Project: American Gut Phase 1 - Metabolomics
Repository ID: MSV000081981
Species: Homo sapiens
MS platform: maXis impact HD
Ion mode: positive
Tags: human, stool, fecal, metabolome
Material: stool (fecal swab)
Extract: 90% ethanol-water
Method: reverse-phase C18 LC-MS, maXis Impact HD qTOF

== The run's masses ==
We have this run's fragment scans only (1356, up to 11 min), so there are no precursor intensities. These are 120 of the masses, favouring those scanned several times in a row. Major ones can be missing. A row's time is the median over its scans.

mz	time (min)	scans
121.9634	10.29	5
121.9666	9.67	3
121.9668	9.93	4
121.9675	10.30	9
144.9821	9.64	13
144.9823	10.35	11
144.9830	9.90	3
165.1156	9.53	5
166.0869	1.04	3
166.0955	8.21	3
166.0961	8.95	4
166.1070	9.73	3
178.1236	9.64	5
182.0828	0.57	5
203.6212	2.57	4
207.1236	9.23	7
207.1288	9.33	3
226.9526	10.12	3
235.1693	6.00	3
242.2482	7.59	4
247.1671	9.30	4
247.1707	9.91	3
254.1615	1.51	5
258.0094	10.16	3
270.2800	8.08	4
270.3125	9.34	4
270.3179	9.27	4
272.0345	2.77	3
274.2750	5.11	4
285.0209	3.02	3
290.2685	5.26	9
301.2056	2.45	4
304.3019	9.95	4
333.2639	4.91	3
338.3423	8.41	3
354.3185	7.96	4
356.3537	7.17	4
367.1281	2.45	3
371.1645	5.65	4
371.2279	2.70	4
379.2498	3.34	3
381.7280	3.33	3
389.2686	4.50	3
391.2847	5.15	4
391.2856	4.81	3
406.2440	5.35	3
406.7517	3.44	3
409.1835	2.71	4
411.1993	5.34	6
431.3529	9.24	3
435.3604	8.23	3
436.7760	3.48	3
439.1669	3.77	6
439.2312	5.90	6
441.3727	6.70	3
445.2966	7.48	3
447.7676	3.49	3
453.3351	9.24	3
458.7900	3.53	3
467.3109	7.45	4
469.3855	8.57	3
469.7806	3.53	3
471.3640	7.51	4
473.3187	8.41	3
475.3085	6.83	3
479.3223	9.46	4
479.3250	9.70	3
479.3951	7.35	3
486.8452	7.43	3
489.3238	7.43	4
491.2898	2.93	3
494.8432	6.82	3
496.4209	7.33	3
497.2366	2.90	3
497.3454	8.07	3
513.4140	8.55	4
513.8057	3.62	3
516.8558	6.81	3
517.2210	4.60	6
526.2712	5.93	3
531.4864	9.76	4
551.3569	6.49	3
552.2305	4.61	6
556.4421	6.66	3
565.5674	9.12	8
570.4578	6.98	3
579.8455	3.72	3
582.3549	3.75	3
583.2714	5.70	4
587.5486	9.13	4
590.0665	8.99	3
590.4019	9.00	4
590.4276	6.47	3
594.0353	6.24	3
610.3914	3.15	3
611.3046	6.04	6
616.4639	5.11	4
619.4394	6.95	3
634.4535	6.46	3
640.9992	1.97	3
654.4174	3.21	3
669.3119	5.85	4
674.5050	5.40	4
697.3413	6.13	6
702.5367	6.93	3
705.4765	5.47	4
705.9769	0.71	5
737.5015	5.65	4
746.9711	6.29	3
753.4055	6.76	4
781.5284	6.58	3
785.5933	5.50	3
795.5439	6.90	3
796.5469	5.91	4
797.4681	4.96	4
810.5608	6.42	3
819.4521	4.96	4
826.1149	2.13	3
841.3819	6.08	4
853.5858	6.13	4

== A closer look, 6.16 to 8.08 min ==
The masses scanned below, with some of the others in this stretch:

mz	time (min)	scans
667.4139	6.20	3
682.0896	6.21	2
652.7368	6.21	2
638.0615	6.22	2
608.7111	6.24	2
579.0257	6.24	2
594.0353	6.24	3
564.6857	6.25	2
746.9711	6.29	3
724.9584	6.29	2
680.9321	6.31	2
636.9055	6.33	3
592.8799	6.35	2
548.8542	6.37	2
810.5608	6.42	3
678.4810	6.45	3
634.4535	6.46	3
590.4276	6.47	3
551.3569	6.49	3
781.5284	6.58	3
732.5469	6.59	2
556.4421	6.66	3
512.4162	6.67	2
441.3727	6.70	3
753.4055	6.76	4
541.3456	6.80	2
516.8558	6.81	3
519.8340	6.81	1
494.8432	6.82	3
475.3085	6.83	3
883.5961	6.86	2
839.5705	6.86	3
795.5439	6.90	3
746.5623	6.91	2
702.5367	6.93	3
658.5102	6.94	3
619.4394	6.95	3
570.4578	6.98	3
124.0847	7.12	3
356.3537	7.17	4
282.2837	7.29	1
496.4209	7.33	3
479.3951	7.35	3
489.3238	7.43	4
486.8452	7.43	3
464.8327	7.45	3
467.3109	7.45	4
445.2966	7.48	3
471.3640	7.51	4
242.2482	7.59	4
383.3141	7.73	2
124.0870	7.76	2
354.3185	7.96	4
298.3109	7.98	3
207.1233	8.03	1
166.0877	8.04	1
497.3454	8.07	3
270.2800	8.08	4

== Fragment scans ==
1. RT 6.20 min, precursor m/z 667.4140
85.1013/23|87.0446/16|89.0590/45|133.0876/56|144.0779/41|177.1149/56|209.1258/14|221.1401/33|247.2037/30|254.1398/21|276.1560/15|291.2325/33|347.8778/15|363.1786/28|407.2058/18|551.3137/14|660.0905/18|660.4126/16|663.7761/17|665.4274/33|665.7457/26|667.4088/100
Fragments with one fitting formula: 89.0590 C4H9O2+, 87.0446 C4H7O2+, 85.1013 C6H13+. Often a marker: 89.0590 (polyethylene glycol unit); isomers are possible. Formula: undetermined. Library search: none.

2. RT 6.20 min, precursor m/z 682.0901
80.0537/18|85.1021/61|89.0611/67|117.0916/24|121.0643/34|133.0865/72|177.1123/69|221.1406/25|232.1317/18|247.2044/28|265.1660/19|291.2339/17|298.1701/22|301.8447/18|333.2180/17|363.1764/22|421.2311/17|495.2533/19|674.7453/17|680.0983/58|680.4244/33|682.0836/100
Fragments with one fitting formula: 117.0916 C6H13O2+. Formula: undetermined. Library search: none.

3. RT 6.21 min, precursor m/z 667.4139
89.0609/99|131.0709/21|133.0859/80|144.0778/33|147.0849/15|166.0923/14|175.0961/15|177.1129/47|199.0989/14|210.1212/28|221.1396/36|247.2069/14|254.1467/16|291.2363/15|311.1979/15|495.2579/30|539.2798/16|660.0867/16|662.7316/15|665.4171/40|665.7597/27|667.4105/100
Fragments with one fitting formula: 131.0709 C6H11O3+. Formula: undetermined. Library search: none.

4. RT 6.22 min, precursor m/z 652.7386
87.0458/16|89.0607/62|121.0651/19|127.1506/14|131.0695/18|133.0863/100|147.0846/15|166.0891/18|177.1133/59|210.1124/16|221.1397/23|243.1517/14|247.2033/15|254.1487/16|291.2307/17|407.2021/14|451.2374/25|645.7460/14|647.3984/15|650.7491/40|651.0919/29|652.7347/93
Fragments with one fitting formula: 121.0651 C8H9O+. Formula: undetermined. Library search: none.

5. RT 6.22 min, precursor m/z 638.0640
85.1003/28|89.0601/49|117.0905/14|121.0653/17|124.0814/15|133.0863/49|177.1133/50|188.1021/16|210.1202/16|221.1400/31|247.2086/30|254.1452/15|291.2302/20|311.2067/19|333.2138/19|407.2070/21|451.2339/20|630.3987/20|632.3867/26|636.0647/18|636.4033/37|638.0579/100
Fragments with one fitting formula: 121.0653 C8H9O+, 89.0601 C4H9O2+, 85.1003 C6H13+. Often a marker: 89.0601 (polyethylene glycol unit); isomers are possible. Formula: undetermined. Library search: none.

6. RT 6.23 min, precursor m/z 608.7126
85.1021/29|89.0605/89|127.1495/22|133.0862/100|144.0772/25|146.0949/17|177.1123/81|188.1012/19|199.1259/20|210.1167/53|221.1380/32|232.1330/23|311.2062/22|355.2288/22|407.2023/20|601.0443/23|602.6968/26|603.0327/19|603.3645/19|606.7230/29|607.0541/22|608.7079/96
Fragments with one fitting formula: 89.0605 C4H9O2+. Often a marker: 89.0605 (polyethylene glycol unit); isomers are possible. Formula: undetermined. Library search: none.

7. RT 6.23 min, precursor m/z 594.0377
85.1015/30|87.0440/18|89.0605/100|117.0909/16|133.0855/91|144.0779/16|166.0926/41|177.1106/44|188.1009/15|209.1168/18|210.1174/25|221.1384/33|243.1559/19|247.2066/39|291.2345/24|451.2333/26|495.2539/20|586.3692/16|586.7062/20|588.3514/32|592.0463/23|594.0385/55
Fragments with one fitting formula: 89.0605 C4H9O2+, 87.0440 C4H7O2+, 85.1015 C6H13+. Often a marker: 89.0605 (polyethylene glycol unit); isomers are possible. Formula: undetermined. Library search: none.

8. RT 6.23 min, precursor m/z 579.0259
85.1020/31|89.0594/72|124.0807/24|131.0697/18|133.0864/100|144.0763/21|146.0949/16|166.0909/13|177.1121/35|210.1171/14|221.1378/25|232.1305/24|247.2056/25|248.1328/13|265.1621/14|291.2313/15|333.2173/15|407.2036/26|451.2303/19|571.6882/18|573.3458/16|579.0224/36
Fragments with one fitting formula: 89.0594 C4H9O2+, 85.1020 C6H13+. Often a marker: 89.0594 (polyethylene glycol unit); isomers are possible. Formula: undetermined. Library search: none.

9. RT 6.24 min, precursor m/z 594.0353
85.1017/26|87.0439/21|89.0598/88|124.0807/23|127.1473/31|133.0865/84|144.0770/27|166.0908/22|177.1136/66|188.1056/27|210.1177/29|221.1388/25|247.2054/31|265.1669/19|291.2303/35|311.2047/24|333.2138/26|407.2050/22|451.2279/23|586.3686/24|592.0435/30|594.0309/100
Fragments with one fitting formula: 127.1473 C9H19+, 89.0598 C4H9O2+, 87.0439 C4H7O2+, 85.1017 C6H13+. Often a marker: 89.0598 (polyethylene glycol unit); isomers are possible. Formula: undetermined. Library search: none.

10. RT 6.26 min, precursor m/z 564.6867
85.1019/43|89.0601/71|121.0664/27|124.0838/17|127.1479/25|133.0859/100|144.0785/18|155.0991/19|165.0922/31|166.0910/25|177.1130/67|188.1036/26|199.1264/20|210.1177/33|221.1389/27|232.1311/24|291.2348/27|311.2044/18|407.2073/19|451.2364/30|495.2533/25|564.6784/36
Fragments with one fitting formula: 127.1479 C9H19+, 89.0601 C4H9O2+, 85.1019 C6H13+. Often a marker: 89.0601 (polyethylene glycol unit); isomers are possible. Formula: undetermined. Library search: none.

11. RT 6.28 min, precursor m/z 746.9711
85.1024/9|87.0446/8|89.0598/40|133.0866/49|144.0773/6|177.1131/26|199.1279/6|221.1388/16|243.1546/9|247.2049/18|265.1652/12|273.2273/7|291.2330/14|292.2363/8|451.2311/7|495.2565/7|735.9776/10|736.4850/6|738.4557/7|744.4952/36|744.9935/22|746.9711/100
Fragments with one fitting formula: 89.0598 C4H9O2+, 87.0446 C4H7O2+. Often a marker: 89.0598 (polyethylene glycol unit); isomers are possible. Formula: undetermined. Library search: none.

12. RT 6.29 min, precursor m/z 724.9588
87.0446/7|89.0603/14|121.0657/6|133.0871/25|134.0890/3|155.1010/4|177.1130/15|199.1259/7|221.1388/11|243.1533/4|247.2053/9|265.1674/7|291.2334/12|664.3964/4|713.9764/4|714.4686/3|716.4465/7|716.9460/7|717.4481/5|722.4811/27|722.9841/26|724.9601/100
Fragments with one fitting formula: 89.0603 C4H9O2+, 87.0446 C4H7O2+. Often a marker: 89.0603 (polyethylene glycol unit); isomers are possible. Formula: undetermined. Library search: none.

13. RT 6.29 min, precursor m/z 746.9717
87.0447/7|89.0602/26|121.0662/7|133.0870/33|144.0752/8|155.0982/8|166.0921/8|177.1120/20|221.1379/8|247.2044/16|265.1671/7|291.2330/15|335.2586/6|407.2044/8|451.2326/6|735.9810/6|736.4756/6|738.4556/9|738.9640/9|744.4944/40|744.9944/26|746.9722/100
Fragments with one fitting formula: 89.0602 C4H9O2+, 87.0447 C4H7O2+. Often a marker: 89.0602 (polyethylene glycol unit); isomers are possible. Formula: undetermined. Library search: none.

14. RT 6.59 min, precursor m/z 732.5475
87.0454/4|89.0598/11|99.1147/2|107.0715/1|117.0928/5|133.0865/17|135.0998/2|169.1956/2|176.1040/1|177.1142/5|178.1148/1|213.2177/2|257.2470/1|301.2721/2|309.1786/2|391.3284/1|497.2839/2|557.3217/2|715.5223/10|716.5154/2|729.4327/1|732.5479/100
Ion formula C36H78NO13+; adduct and structure open.
Annotated peaks:
- 89.0598 C4H9O2+
- 169.1956 C12H25+
- 177.1142 C11H15NO+•
- 257.2470 C16H33O2+
- 301.2721 C18H37O3+
- 715.5223 C36H75O13+
- 716.5154 C35H74NO13+
- 732.5479 precursor

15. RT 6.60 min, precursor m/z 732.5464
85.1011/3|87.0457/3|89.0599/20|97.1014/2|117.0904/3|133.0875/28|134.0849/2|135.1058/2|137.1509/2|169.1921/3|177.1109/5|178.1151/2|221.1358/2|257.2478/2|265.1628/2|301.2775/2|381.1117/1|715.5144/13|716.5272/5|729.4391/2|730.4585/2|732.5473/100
Ion formula C36H78NO13+; adduct and structure open. Likely class: Organooxygen compounds.
Annotated peaks:
- 85.1011 C6H13+
- 89.0599 C4H9O2+
- 97.1014 C7H13+
- 117.0904 C6H13O2+
- 177.1109 C8H17O4+
- 257.2478 C16H33O2+
- 265.1628 C12H25O6+
- 715.5144 C36H75O13+
- 732.5473 precursor

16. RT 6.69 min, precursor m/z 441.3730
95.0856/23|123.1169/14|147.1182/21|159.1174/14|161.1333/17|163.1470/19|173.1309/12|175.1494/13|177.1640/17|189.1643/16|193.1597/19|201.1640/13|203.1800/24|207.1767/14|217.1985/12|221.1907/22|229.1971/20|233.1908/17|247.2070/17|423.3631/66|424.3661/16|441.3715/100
Ion formula C30H49O2+; adduct and structure open.
Annotated peaks:
- 95.0856 C7H11+
- 123.1169 C9H15+
- 159.1174 C12H15+
- 163.1470 C12H19+
- 177.1640 C13H21+
- 189.1643 C14H21+
- 201.1640 C15H21+
- 203.1800 C15H23+
- 221.1907 C15H25O+
- 233.1908 C16H25O+
- 423.3631 C30H47O+
- 441.3715 precursor

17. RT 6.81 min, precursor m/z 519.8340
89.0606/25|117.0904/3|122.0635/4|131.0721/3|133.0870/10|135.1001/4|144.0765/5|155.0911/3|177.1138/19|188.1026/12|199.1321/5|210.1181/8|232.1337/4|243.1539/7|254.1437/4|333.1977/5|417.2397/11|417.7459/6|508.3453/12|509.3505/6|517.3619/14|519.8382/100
Formula: undetermined. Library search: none.

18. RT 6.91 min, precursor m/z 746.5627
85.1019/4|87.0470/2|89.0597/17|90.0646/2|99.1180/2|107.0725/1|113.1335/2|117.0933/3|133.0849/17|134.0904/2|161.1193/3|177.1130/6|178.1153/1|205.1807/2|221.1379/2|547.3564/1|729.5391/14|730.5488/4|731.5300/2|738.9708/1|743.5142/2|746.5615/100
Likely formula C37H76O13 ([M+NH4]+, ion C37H80NO13+). Likely class: Organooxygen compounds.
Candidates for C37H76O13 [M+NH4]+, with the chance of each:
- CCCCCCCCCCCCCOCCOCCOCCOCCOCCOCCOCCOCCOCCOCCOCCOCCO (0.34)
- CC(C)CCCCCCCCCCOCCOCCOCCOCCOCCOCCOCCOCCOCCOCCOCCOCCO (0.06)
- not listed (0.60)
Annotated peaks:
- 85.1019 C6H13+
- 89.0597 C4H9O2+
- 161.1193 C11H15N+•
- 205.1807 C11H25O3+
- 221.1379 C10H21O5+
- 746.5615 precursor

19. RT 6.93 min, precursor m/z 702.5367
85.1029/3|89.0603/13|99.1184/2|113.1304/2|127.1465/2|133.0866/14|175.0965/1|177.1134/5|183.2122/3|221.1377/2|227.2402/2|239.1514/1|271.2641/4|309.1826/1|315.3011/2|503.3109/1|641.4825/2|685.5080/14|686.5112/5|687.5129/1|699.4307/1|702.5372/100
Ion formula C35H76NO12+; adduct and structure open. Likely class: Organooxygen compounds.
Annotated peaks:
- 89.0603 C4H9O2+
- 175.0965 C8H15O4+
- 177.1134 C11H15NO+•
- 221.1377 C10H21O5+
- 271.2641 C17H35O2+
- 309.1826 C21H25O2+
- 641.4825 C33H69O11+
- 685.5080 C35H73O12+
- 702.5372 precursor

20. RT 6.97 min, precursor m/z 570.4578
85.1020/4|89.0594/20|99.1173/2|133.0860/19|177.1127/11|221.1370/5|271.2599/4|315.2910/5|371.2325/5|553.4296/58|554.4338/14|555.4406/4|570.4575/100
Likely formula C29H60O9 ([M+NH4]+, ion C29H64NO9+). Likely class: Organooxygen compounds.
Candidates for C29H60O9 [M+NH4]+, with the chance of each:
- CCCCCCCCCCCCCOCCOCCOCCOCCOCCOCCOCCOCCO (0.33)
- CC(C)CCCCCCCCCCOCCOCCOCCOCCOCCOCCOCCOCCO (0.07)
- not listed (0.60)
Annotated peaks:
- 85.1020 C6H13+
- 89.0594 C4H9O2+
- 99.1173 C7H15+
- 177.1127 C8H17O4+
- 221.1370 C10H21O5+
- 553.4296 C29H61O9+
- 570.4575 precursor

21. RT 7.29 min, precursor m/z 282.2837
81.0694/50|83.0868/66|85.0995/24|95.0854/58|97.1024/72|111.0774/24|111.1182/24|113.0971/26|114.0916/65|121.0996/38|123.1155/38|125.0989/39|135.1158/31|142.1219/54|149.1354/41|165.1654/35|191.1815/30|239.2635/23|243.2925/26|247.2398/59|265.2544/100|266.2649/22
Fragments with one fitting formula: 81.0694 C6H9+. Formula: undetermined. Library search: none.

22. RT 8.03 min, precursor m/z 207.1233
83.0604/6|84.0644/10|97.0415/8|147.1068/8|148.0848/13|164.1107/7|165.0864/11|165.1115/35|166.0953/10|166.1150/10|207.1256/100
Losses from the precursor: C2H2O to 165.1115. Fragments with one fitting formula: 83.0604 C4H7N2+. Formula: undetermined. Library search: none.

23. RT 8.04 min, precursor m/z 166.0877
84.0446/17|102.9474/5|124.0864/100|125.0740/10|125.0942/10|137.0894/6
Fragments with one fitting formula: 84.0446 C4H6NO+. Often a marker: 84.0446 (glutamate or glutamine fragment); isomers are possible. Formula: undetermined. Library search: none.

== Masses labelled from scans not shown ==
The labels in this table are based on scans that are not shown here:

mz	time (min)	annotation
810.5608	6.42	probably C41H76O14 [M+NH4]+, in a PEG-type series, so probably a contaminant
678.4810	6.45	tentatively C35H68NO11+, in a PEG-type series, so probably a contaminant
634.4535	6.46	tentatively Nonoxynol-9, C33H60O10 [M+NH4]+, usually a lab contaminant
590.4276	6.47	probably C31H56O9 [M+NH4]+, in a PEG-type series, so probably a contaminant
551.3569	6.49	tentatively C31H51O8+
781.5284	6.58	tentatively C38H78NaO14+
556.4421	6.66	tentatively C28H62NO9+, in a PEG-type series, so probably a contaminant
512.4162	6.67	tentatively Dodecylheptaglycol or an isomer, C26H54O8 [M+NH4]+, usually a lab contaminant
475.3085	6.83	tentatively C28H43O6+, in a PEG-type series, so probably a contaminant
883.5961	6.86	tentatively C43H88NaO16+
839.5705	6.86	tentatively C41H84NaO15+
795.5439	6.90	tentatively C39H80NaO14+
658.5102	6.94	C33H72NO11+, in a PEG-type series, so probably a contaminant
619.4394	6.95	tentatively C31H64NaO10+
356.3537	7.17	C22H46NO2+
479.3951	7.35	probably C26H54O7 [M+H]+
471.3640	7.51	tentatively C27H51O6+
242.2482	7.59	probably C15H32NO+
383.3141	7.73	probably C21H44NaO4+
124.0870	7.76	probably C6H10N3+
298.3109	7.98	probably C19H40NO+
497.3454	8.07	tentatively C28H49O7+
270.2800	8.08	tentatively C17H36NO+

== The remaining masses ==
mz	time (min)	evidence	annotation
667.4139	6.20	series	likely a PEG-type polymer or detergent, in a series 44.026 Da apart in neutral mass
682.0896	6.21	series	likely a PEG-type polymer or detergent, in a series 44.026 Da apart in neutral mass
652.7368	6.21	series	likely a PEG-type polymer or detergent, in a series 44.026 Da apart in neutral mass
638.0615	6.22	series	likely a PEG-type polymer or detergent, in a series 44.026 Da apart in neutral mass
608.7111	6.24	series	likely a PEG-type polymer or detergent, in a series 44.026 Da apart in neutral mass
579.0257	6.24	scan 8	not assigned
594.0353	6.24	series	likely a PEG-type polymer or detergent, in a series 44.026 Da apart in neutral mass
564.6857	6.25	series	likely a PEG-type polymer or detergent, in a series 44.026 Da apart in neutral mass
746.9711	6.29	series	likely a PEG-type polymer or detergent, in a series 44.026 Da apart in neutral mass
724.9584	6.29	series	likely a PEG-type polymer or detergent, in a series 44.026 Da apart in neutral mass
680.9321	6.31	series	likely a PEG-type polymer or detergent, in a series 44.026 Da apart in neutral mass
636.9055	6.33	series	likely a PEG-type polymer or detergent, in a series 44.026 Da apart in neutral mass
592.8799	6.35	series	likely a PEG-type polymer or detergent, in a series 44.026 Da apart in neutral mass
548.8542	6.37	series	likely a PEG-type polymer or detergent, in a series 44.026 Da apart in neutral mass
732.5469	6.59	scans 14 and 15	C36H78NO13+, in a PEG-type series, so probably a contaminant
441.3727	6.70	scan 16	C30H49O2+
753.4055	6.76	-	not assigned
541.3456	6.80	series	likely a PEG-type polymer or detergent, in a series 44.026 Da apart in neutral mass
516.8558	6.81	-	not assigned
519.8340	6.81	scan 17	not assigned
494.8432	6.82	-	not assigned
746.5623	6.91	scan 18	probably C37H76O13 [M+NH4]+, in a PEG-type series, so probably a contaminant
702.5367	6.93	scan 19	C35H76NO12+, in a PEG-type series, so probably a contaminant
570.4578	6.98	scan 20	probably C29H60O9 [M+NH4]+, in a PEG-type series, so probably a contaminant
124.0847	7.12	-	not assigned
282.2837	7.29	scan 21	not assigned
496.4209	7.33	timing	probably [M+NH4]+ of the molecule that gives 479.3951 (C26H54O7)
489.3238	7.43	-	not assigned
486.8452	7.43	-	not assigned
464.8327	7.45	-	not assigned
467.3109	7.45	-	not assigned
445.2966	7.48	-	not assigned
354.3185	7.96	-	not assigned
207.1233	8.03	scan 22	not assigned
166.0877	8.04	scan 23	not assigned

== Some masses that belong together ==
- At 7.35 min, 2 masses probably come from one molecule, C26H54O7: 479.3951 [M+H]+ and 496.4209 [M+NH4]+.